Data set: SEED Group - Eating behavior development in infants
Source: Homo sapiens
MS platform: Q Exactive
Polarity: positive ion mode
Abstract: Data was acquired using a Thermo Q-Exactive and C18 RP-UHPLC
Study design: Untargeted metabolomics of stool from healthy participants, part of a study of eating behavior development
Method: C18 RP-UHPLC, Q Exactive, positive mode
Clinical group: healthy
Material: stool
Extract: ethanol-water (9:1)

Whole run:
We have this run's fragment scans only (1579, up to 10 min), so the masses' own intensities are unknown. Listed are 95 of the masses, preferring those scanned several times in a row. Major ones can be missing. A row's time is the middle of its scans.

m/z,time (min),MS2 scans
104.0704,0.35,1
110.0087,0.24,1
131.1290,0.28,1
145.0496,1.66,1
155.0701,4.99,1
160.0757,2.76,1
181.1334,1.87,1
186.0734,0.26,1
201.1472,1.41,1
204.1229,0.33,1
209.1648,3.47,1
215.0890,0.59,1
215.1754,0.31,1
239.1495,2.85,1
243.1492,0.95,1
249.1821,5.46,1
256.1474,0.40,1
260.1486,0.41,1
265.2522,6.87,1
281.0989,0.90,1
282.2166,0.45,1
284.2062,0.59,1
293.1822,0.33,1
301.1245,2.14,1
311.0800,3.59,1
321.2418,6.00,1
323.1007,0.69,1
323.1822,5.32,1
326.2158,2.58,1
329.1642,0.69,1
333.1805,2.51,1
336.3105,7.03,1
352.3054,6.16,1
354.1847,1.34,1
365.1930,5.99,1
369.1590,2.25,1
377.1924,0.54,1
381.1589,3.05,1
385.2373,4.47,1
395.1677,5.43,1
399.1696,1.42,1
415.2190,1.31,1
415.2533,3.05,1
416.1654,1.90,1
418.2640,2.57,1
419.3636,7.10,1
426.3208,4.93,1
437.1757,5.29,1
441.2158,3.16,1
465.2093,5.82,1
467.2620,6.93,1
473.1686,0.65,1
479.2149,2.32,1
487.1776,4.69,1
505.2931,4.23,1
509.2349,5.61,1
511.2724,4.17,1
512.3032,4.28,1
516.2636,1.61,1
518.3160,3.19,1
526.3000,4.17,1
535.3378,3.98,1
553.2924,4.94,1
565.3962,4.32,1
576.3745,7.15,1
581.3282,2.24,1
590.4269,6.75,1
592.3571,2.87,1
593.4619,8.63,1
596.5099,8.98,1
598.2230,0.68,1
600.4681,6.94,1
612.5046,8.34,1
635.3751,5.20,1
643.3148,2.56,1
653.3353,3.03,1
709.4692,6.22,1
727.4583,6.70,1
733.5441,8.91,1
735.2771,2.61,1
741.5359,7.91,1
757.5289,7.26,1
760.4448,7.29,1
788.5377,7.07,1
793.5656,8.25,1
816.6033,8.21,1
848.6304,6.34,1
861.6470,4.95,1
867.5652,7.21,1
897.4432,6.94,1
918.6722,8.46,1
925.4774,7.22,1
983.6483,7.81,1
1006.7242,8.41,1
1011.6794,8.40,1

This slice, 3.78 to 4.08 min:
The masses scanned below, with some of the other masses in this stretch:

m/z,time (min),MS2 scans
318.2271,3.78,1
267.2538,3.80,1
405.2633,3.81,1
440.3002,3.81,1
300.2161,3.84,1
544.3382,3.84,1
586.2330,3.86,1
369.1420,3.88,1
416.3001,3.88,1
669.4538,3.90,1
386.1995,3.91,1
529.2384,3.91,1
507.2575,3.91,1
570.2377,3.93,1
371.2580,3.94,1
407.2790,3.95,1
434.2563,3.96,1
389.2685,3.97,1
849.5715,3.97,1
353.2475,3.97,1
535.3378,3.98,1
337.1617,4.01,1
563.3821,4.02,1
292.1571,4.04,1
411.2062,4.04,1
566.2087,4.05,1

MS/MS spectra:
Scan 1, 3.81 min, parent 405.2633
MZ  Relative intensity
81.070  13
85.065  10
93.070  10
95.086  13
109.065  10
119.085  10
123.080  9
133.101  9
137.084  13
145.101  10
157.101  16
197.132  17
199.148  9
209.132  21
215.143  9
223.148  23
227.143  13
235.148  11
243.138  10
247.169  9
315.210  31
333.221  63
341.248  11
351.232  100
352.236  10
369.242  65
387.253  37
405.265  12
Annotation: The ion is C24H37O5+. Estimated probability 1.00. Likely class: Steroids and steroid derivatives.
Assigned peaks:
81.070 C6H9+
85.065 C5H9O+
93.070 C7H9+
95.086 C7H11+
109.065 C7H9O+
119.085 C9H11+
123.080 C8H11O+
145.101 C11H13+
157.101 C12H13+
197.132 C15H17+
199.148 C15H19+
209.132 C16H17+
215.143 C15H19O+
227.143 C16H19O+
243.138 C16H19O2+
247.169 C16H23O2+
315.210 C24H27+
333.221 C24H29O+
341.248 C23H33O2+ loss of CH2O2 + H2O
351.232 C24H31O2+ loss of 3 H2O
369.242 C24H33O3+ loss of 2 H2O
387.253 C24H35O4+ loss of H2O
405.265 precursor

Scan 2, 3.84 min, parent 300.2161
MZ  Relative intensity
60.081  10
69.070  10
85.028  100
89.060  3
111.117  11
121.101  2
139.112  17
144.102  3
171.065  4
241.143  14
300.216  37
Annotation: CAR 9:1, C16H29NO4, [M+H]+; acylcarnitine by its class-specific fragments. The chain is known only by its carbons and double bonds.
Assigned peaks:
60.081 C3H10N+
69.070 C5H9+
85.028 C4H5O2+
111.117 C8H15+
139.112 C9H15O+
241.143 C13H21O4+ loss of C3H9N
300.216 precursor

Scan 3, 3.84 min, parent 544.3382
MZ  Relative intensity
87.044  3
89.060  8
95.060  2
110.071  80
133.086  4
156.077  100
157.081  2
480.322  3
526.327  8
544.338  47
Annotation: Ion C30H46N3O6+, likely [M+H]+ of C30H45N3O6; structure open. Estimated probability 0.95. Likely class: Steroids and steroid derivatives.
Candidates for C30H45N3O6 [M+H]+, with the chance of each:
0.15 CC(CCC(=O)NC(Cc1cnc[nH]1)C(=O)O)C1CCC2C3C(=O)C(O)C4CC(O)CCC4(C)C3CCC12C (in silico)
0.05 CC(CCC(=O)NC(Cc1cnc[nH]1)C(=O)O)C1CCC2C3C(=O)CC4C(O)C(O)CCC4(C)C3CCC12C (in silico)
0.80 not listed
Assigned peaks:
110.071 C5H8N3+
156.077 C6H10N3O2+
526.327 C30H44N3O5+ loss of H2O
544.338 precursor

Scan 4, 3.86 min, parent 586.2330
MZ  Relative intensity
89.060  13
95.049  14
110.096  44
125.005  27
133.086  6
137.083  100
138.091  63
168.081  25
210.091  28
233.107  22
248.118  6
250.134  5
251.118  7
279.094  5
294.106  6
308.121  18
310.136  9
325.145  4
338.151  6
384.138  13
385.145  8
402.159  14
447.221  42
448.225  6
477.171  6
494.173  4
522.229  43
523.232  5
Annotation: By mass alone: 138.091 C8H12NO+, 110.096 C7H12N+, 95.049 C6H7O+, 89.060 C4H9O2+.

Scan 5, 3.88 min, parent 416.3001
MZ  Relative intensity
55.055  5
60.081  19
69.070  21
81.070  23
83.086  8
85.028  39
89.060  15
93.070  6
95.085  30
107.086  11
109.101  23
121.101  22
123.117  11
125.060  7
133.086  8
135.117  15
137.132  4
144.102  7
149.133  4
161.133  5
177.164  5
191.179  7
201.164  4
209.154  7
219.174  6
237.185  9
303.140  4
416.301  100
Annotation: CAR 15:1;O2, C22H41NO6, [M+H]+; acylcarnitine by its class-specific fragments.
Assigned peaks:
55.055 C4H7+
60.081 C3H10N+
69.070 C5H9+
81.070 C6H9+
83.086 C6H11+
85.028 C4H5O2+
93.070 C7H9+
95.085 C7H11+
107.086 C8H11+
109.101 C8H13+
121.101 C9H13+
123.117 C9H15+
125.060 C7H9O2+
135.117 C10H15+
137.132 C10H17+
144.102 C7H14NO2+
149.133 C11H17+
161.133 C12H17+
177.164 C13H21+
191.179 C14H23+
201.164 C15H21+
209.154 C13H21O2+
219.174 C15H23O+
237.185 C15H25O2+
416.301 precursor

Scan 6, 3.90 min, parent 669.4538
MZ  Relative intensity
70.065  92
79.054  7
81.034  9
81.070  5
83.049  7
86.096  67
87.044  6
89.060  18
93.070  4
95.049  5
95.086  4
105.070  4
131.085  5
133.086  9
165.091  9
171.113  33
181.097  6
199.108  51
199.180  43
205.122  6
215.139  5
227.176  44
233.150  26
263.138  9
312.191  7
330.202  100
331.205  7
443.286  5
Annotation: Ion C33H61N6O8+, likely [M+H]+ of C33H60N6O8; structure open. Estimated probability 0.99.
Assigned peaks:
70.065 C4H8N+
79.054 C6H7+
81.034 C5H5O+
81.070 C6H9+
83.049 C5H7O+
86.096 C5H12N+
87.044 C4H7O2+
93.070 C7H9+
95.049 C6H7O+
95.086 C7H11+
105.070 C8H9+
131.085 C10H11+
165.091 C10H13O2+
171.113 C8H15N2O2+
181.097 C9H13N2O2+
199.108 C9H15N2O3+
199.180 C11H23N2O+
205.122 C13H17O2+
215.139 C10H19N2O3+
227.176 C12H23N2O2+
233.150 C10H21N2O4+
263.138 C14H19N2O3+
312.191 C15H26N3O4+
330.202 C15H28N3O5+
443.286 C21H39N4O6+

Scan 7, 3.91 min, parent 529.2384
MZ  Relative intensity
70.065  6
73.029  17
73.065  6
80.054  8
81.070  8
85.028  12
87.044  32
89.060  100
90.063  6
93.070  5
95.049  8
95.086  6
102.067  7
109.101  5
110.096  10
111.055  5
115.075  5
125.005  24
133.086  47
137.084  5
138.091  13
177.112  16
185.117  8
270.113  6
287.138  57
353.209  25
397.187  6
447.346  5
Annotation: Ion formula probably C27H38NaO9+. A better scan would help confirm this. Estimated probability 0.72.
Assigned peaks:
73.029 C3H5O2+
73.065 C4H9O+
81.070 C6H9+
85.028 C4H5O2+
87.044 C4H7O2+
89.060 C4H9O2+
93.070 C7H9+
95.049 C6H7O+
95.086 C7H11+
109.101 C8H13+
115.075 C6H11O2+
177.112 C8H17O4+
185.117 C10H17O3+
353.209 C21H30NaO3+
397.187 C20H29O8+

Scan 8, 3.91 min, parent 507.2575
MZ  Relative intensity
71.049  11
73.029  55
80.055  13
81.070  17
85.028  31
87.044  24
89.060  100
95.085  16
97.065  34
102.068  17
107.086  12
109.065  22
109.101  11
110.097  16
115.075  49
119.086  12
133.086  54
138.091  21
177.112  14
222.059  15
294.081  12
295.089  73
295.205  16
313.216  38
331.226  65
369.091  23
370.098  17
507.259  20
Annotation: Ion C27H39O9+, likely [M+H]+ of C27H38O9; structure open. Estimated probability 0.87. Likely class: Steroids and steroid derivatives. A better scan would help confirm this.
Candidates for C27H38O9 [M+H]+, with the chance of each:
0.21 11-Hydroxyprogesterone 11-glucuronide, CC(=O)C1CCC2C3CCC4=CC(=O)CCC4(C)C3C(OC3OC(C(=O)O)C(O)C(O)C3O)CC12C
0.79 not listed
Assigned peaks:
71.049 C4H7O+
73.029 C3H5O2+
81.070 C6H9+
85.028 C4H5O2+
87.044 C4H7O2+
89.060 C4H9O2+
95.085 C7H11+
97.065 C6H9O+
107.086 C8H11+
109.065 C7H9O+
109.101 C8H13+
115.075 C6H11O2+
119.086 C9H11+
177.112 C8H17O4+
295.205 C21H27O+
313.216 C21H29O2+
331.226 C21H31O3+
507.259 precursor

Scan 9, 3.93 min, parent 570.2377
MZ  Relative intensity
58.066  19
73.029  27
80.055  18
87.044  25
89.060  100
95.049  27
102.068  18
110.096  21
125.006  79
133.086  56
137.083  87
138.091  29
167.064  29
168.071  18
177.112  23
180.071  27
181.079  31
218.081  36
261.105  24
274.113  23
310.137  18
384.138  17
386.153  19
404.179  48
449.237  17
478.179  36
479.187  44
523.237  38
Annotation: By mass alone: 138.091 C8H12NO+, 110.096 C7H12N+, 95.049 C6H7O+, 89.060 C4H9O2+, 87.044 C4H7O2+, 73.029 C3H5O2+, 58.066 C3H8N+.

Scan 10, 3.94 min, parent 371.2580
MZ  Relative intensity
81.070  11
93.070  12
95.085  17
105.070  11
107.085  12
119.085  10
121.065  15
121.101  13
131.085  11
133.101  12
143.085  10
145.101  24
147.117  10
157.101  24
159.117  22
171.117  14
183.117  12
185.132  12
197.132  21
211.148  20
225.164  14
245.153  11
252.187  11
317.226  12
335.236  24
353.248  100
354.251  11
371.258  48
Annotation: The ion is C24H35O3+. Estimated probability 1.00. Likely class: Steroids and steroid derivatives.
Assigned peaks:
81.070 C6H9+
93.070 C7H9+
95.085 C7H11+
105.070 C8H9+
107.085 C8H11+
119.085 C9H11+
121.065 C8H9O+
121.101 C9H13+
131.085 C10H11+
143.085 C11H11+
145.101 C11H13+
147.117 C11H15+
157.101 C12H13+
159.117 C12H15+
171.117 C13H15+
183.117 C14H15+
185.132 C14H17+
197.132 C15H17+
211.148 C16H19+
225.164 C17H21+
245.153 C16H21O2+
252.187 C19H24+•
317.226 C24H29+ loss of 3 H2O
335.236 C24H31O+ loss of 2 H2O
353.248 C24H33O2+ loss of H2O
371.258 precursor

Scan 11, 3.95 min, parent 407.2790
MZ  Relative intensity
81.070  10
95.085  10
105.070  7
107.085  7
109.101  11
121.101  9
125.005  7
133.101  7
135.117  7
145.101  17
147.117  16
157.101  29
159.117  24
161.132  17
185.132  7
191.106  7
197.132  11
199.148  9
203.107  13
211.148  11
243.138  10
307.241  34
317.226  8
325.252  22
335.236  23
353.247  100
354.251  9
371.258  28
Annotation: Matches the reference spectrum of 3-alpha-7-beta-12-keto. Formula C24H38O5, ion [M+H]+, structure O=C(O)CCC(C)C1CCC2C3C(O)CC4CC(O)CCC4(C)C3CC(=O)C12C. Compound class: Steroids and steroid derivatives.
Assigned peaks:
81.070 C6H9+
95.085 C7H11+
105.070 C8H9+
107.085 C8H11+
109.101 C8H13+
121.101 C9H13+
135.117 C10H15+
145.101 C11H13+
147.117 C11H15+
157.101 C12H13+
159.117 C12H15+
161.132 C12H17+
185.132 C14H17+
191.106 C12H15O2+
197.132 C15H17+
199.148 C15H19+
211.148 C16H19+
307.241 C23H31+
317.226 C24H29+
325.252 C23H33O+
335.236 C24H31O+
353.247 C24H33O2+ loss of 3 H2O
371.258 C24H35O3+ loss of 2 H2O

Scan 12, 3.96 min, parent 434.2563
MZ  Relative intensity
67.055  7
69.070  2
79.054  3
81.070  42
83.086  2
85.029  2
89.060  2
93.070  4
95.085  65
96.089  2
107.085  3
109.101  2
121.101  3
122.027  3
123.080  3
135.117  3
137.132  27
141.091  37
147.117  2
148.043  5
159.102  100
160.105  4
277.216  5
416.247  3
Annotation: Ion formula probably C21H40NO6S+. Estimated probability 0.78.
Assigned peaks:
67.055 C5H7+
81.070 C6H9+
95.085 C7H11+
137.132 C10H17+
141.091 C8H13O2+
148.043 C5H10NO2S+
159.102 C8H15O3+
277.216 C18H29O2+

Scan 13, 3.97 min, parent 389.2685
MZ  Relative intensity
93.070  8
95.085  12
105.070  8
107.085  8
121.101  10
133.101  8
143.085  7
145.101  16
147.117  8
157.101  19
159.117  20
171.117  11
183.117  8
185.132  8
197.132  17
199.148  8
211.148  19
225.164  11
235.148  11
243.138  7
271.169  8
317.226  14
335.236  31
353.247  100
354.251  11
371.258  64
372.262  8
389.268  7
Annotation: Appears at about the same time as scan 11, and the two masses fit one molecule, C24H38O5, as [M+H]+ there and [M+H-H2O]+ here. So this ion is probably C24H37O4+.
Assigned peaks:
93.070 C7H9+
95.085 C7H11+
105.070 C8H9+
107.085 C8H11+
121.101 C9H13+
143.085 C11H11+
145.101 C11H13+
147.117 C11H15+
157.101 C12H13+
159.117 C12H15+
171.117 C13H15+
183.117 C14H15+
185.132 C14H17+
197.132 C15H17+
199.148 C15H19+
211.148 C16H19+
225.164 C17H21+
243.138 C16H19O2+
271.169 C18H23O2+
317.226 C24H29+
335.236 C24H31O+ loss of 3 H2O
353.247 C24H33O2+ loss of 2 H2O
371.258 C24H35O3+ loss of H2O
389.268 precursor

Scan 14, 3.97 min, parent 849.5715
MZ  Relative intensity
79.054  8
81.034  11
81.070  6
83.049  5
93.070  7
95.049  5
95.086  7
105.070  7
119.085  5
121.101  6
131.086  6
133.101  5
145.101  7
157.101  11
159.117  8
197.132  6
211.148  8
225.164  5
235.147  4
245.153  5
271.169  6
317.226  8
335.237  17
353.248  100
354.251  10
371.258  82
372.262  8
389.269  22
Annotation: The ion is C48H81O12+. Estimated probability 1.00. Likely class: Steroids and steroid derivatives.
Assigned peaks:
79.054 C6H7+
81.034 C5H5O+
81.070 C6H9+
83.049 C5H7O+
93.070 C7H9+
95.049 C6H7O+
95.086 C7H11+
105.070 C8H9+
119.085 C9H11+
121.101 C9H13+
131.086 C10H11+
145.101 C11H13+
157.101 C12H13+
159.117 C12H15+
197.132 C15H17+
211.148 C16H19+
225.164 C17H21+
235.147 C18H19+
245.153 C16H21O2+
271.169 C18H23O2+
317.226 C24H29+
335.237 C24H31O+
353.248 C24H33O2+
371.258 C24H35O3+
389.269 C24H37O4+

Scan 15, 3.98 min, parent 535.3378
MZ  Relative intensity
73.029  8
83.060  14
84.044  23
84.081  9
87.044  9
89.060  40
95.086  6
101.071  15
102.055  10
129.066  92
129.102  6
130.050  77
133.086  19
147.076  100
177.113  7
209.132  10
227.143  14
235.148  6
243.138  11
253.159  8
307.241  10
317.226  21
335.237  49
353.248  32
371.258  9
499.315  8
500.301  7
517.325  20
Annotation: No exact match. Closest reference: Gln-aMCA, CC(CCC(=O)NC(CCC(N)=O)C(=O)O)C1CCC2C3C(O)C(O)C4CC(O)CCC4(C)C3CCC12C ([M+H]+ 537.3534), shifted by -2.0157 (-H2). Likely C29H46N2O7, observed as [M+H]+. Most simply two fewer hydrogens (one more ring or double bond), position undetermined. Treat the relationship as a lead only.
Assigned peaks:
83.060 C4H7N2+
84.044 C4H6NO+
95.086 C7H11+
101.071 C4H9N2O+
102.055 C4H8NO2+
129.066 C5H9N2O2+
130.050 C5H8NO3+
147.076 C5H11N2O3+
209.132 C16H17+
227.143 C16H19O+
235.148 C18H19+
307.241 C23H31+
353.248 C24H33O2+
499.315 C29H43N2O5+ loss of 2 H2O
517.325 C29H45N2O6+ loss of H2O

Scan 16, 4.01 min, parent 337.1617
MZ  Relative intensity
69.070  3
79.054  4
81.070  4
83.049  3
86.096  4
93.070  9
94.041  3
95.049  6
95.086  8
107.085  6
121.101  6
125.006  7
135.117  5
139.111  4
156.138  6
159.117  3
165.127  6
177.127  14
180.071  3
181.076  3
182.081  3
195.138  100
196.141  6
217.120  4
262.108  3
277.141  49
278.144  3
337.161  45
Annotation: Ion C16H26NaO6+, likely [M+Na]+ of C16H26O6; structure open. Estimated probability 0.87.
Assigned peaks:
79.054 C6H7+
81.070 C6H9+
93.070 C7H9+
95.049 C6H7O+
95.086 C7H11+
107.085 C8H11+
121.101 C9H13+
135.117 C10H15+
165.127 C11H17O+
177.127 C12H17O+
195.138 C12H19O2+
277.141 C14H22NaO4+ loss of C2H4O2
337.161 precursor

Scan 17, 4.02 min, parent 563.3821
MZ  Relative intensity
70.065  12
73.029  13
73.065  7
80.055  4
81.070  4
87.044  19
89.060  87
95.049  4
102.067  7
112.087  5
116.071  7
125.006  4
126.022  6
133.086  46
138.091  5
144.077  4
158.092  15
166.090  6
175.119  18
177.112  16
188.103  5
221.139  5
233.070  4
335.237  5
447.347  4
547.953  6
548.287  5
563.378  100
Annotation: By mass alone: 158.092 C6H12N3O2+, 138.091 C8H12NO+, 116.071 C5H10NO2+, 112.087 C5H10N3+, 89.060 C4H9O2+, 87.044 C4H7O2+, 73.065 C4H9O+, 73.029 C3H5O2+, 70.065 C4H8N+.

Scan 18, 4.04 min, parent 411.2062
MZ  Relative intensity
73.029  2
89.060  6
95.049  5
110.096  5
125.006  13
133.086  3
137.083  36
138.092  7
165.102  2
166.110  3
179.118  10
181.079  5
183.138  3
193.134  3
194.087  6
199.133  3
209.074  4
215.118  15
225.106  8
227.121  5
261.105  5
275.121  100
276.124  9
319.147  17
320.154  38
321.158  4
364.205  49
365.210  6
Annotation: By mass alone: 138.092 C8H12NO+, 110.096 C7H12N+, 89.060 C4H9O2+.

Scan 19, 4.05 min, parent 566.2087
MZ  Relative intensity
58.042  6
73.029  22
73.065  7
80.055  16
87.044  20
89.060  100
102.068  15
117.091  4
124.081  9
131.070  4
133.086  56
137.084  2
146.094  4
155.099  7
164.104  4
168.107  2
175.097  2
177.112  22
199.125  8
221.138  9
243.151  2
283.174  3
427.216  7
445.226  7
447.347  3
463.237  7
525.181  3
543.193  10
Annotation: By mass alone: 89.060 C4H9O2+, 87.044 C4H7O2+, 73.065 C4H9O+, 73.029 C3H5O2+.

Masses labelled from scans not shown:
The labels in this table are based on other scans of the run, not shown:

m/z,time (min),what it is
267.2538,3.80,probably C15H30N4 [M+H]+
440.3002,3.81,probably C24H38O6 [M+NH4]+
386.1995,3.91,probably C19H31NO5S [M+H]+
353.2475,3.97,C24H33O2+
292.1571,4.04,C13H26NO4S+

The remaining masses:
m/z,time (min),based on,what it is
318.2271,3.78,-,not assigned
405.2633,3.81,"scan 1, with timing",probably [M+H-H2O]+ of the molecule that gives 440.3002 (C24H38O6)
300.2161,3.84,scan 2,"CAR 9:1, C16H29NO4 [M+H]+"
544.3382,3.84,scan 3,probably C30H45N3O6 [M+H]+
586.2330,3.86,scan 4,not assigned
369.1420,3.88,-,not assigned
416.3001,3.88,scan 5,"CAR 15:1;O2, C22H41NO6 [M+H]+"
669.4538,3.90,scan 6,probably C33H60N6O8 [M+H]+
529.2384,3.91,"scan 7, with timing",probably [M+Na]+ of the molecule that gives 507.2575 (C27H38O9)
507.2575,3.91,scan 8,probably C27H38O9 [M+H]+
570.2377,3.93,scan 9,not assigned
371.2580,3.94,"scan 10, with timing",probably [M+H-2H2O]+ of the molecule that gives 407.2790 (putatively 3-alpha-7-beta-12-keto)
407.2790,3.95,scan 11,"putatively 3-alpha-7-beta-12-keto, C24H38O5 [M+H]+"
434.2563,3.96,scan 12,tentatively C21H40NO6S+
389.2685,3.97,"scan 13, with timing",probably [M+H-H2O]+ of the molecule that gives 407.2790 (putatively 3-alpha-7-beta-12-keto)
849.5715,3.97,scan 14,C48H81O12+
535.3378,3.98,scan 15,probably C29H46N2O7 [M+H]+
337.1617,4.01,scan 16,probably C16H26O6 [M+Na]+
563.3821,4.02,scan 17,not assigned
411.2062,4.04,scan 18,not assigned
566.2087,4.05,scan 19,not assigned

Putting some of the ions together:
- At 3.81 min, 2 masses probably come from one molecule, C24H38O6: 440.3002 [M+NH4]+ and 405.2633 [M+H-H2O]+.
- At 3.91 min, 2 masses probably come from one molecule, C27H38O9: 507.2575 [M+H]+ and 529.2384 [M+Na]+.
- At 3.95 min, 3 masses probably come from one molecule, putatively 3-alpha-7-beta-12-keto (C24H38O5): 407.2790 [M+H]+, 389.2685 [M+H-H2O]+ and 371.2580 [M+H-2H2O]+.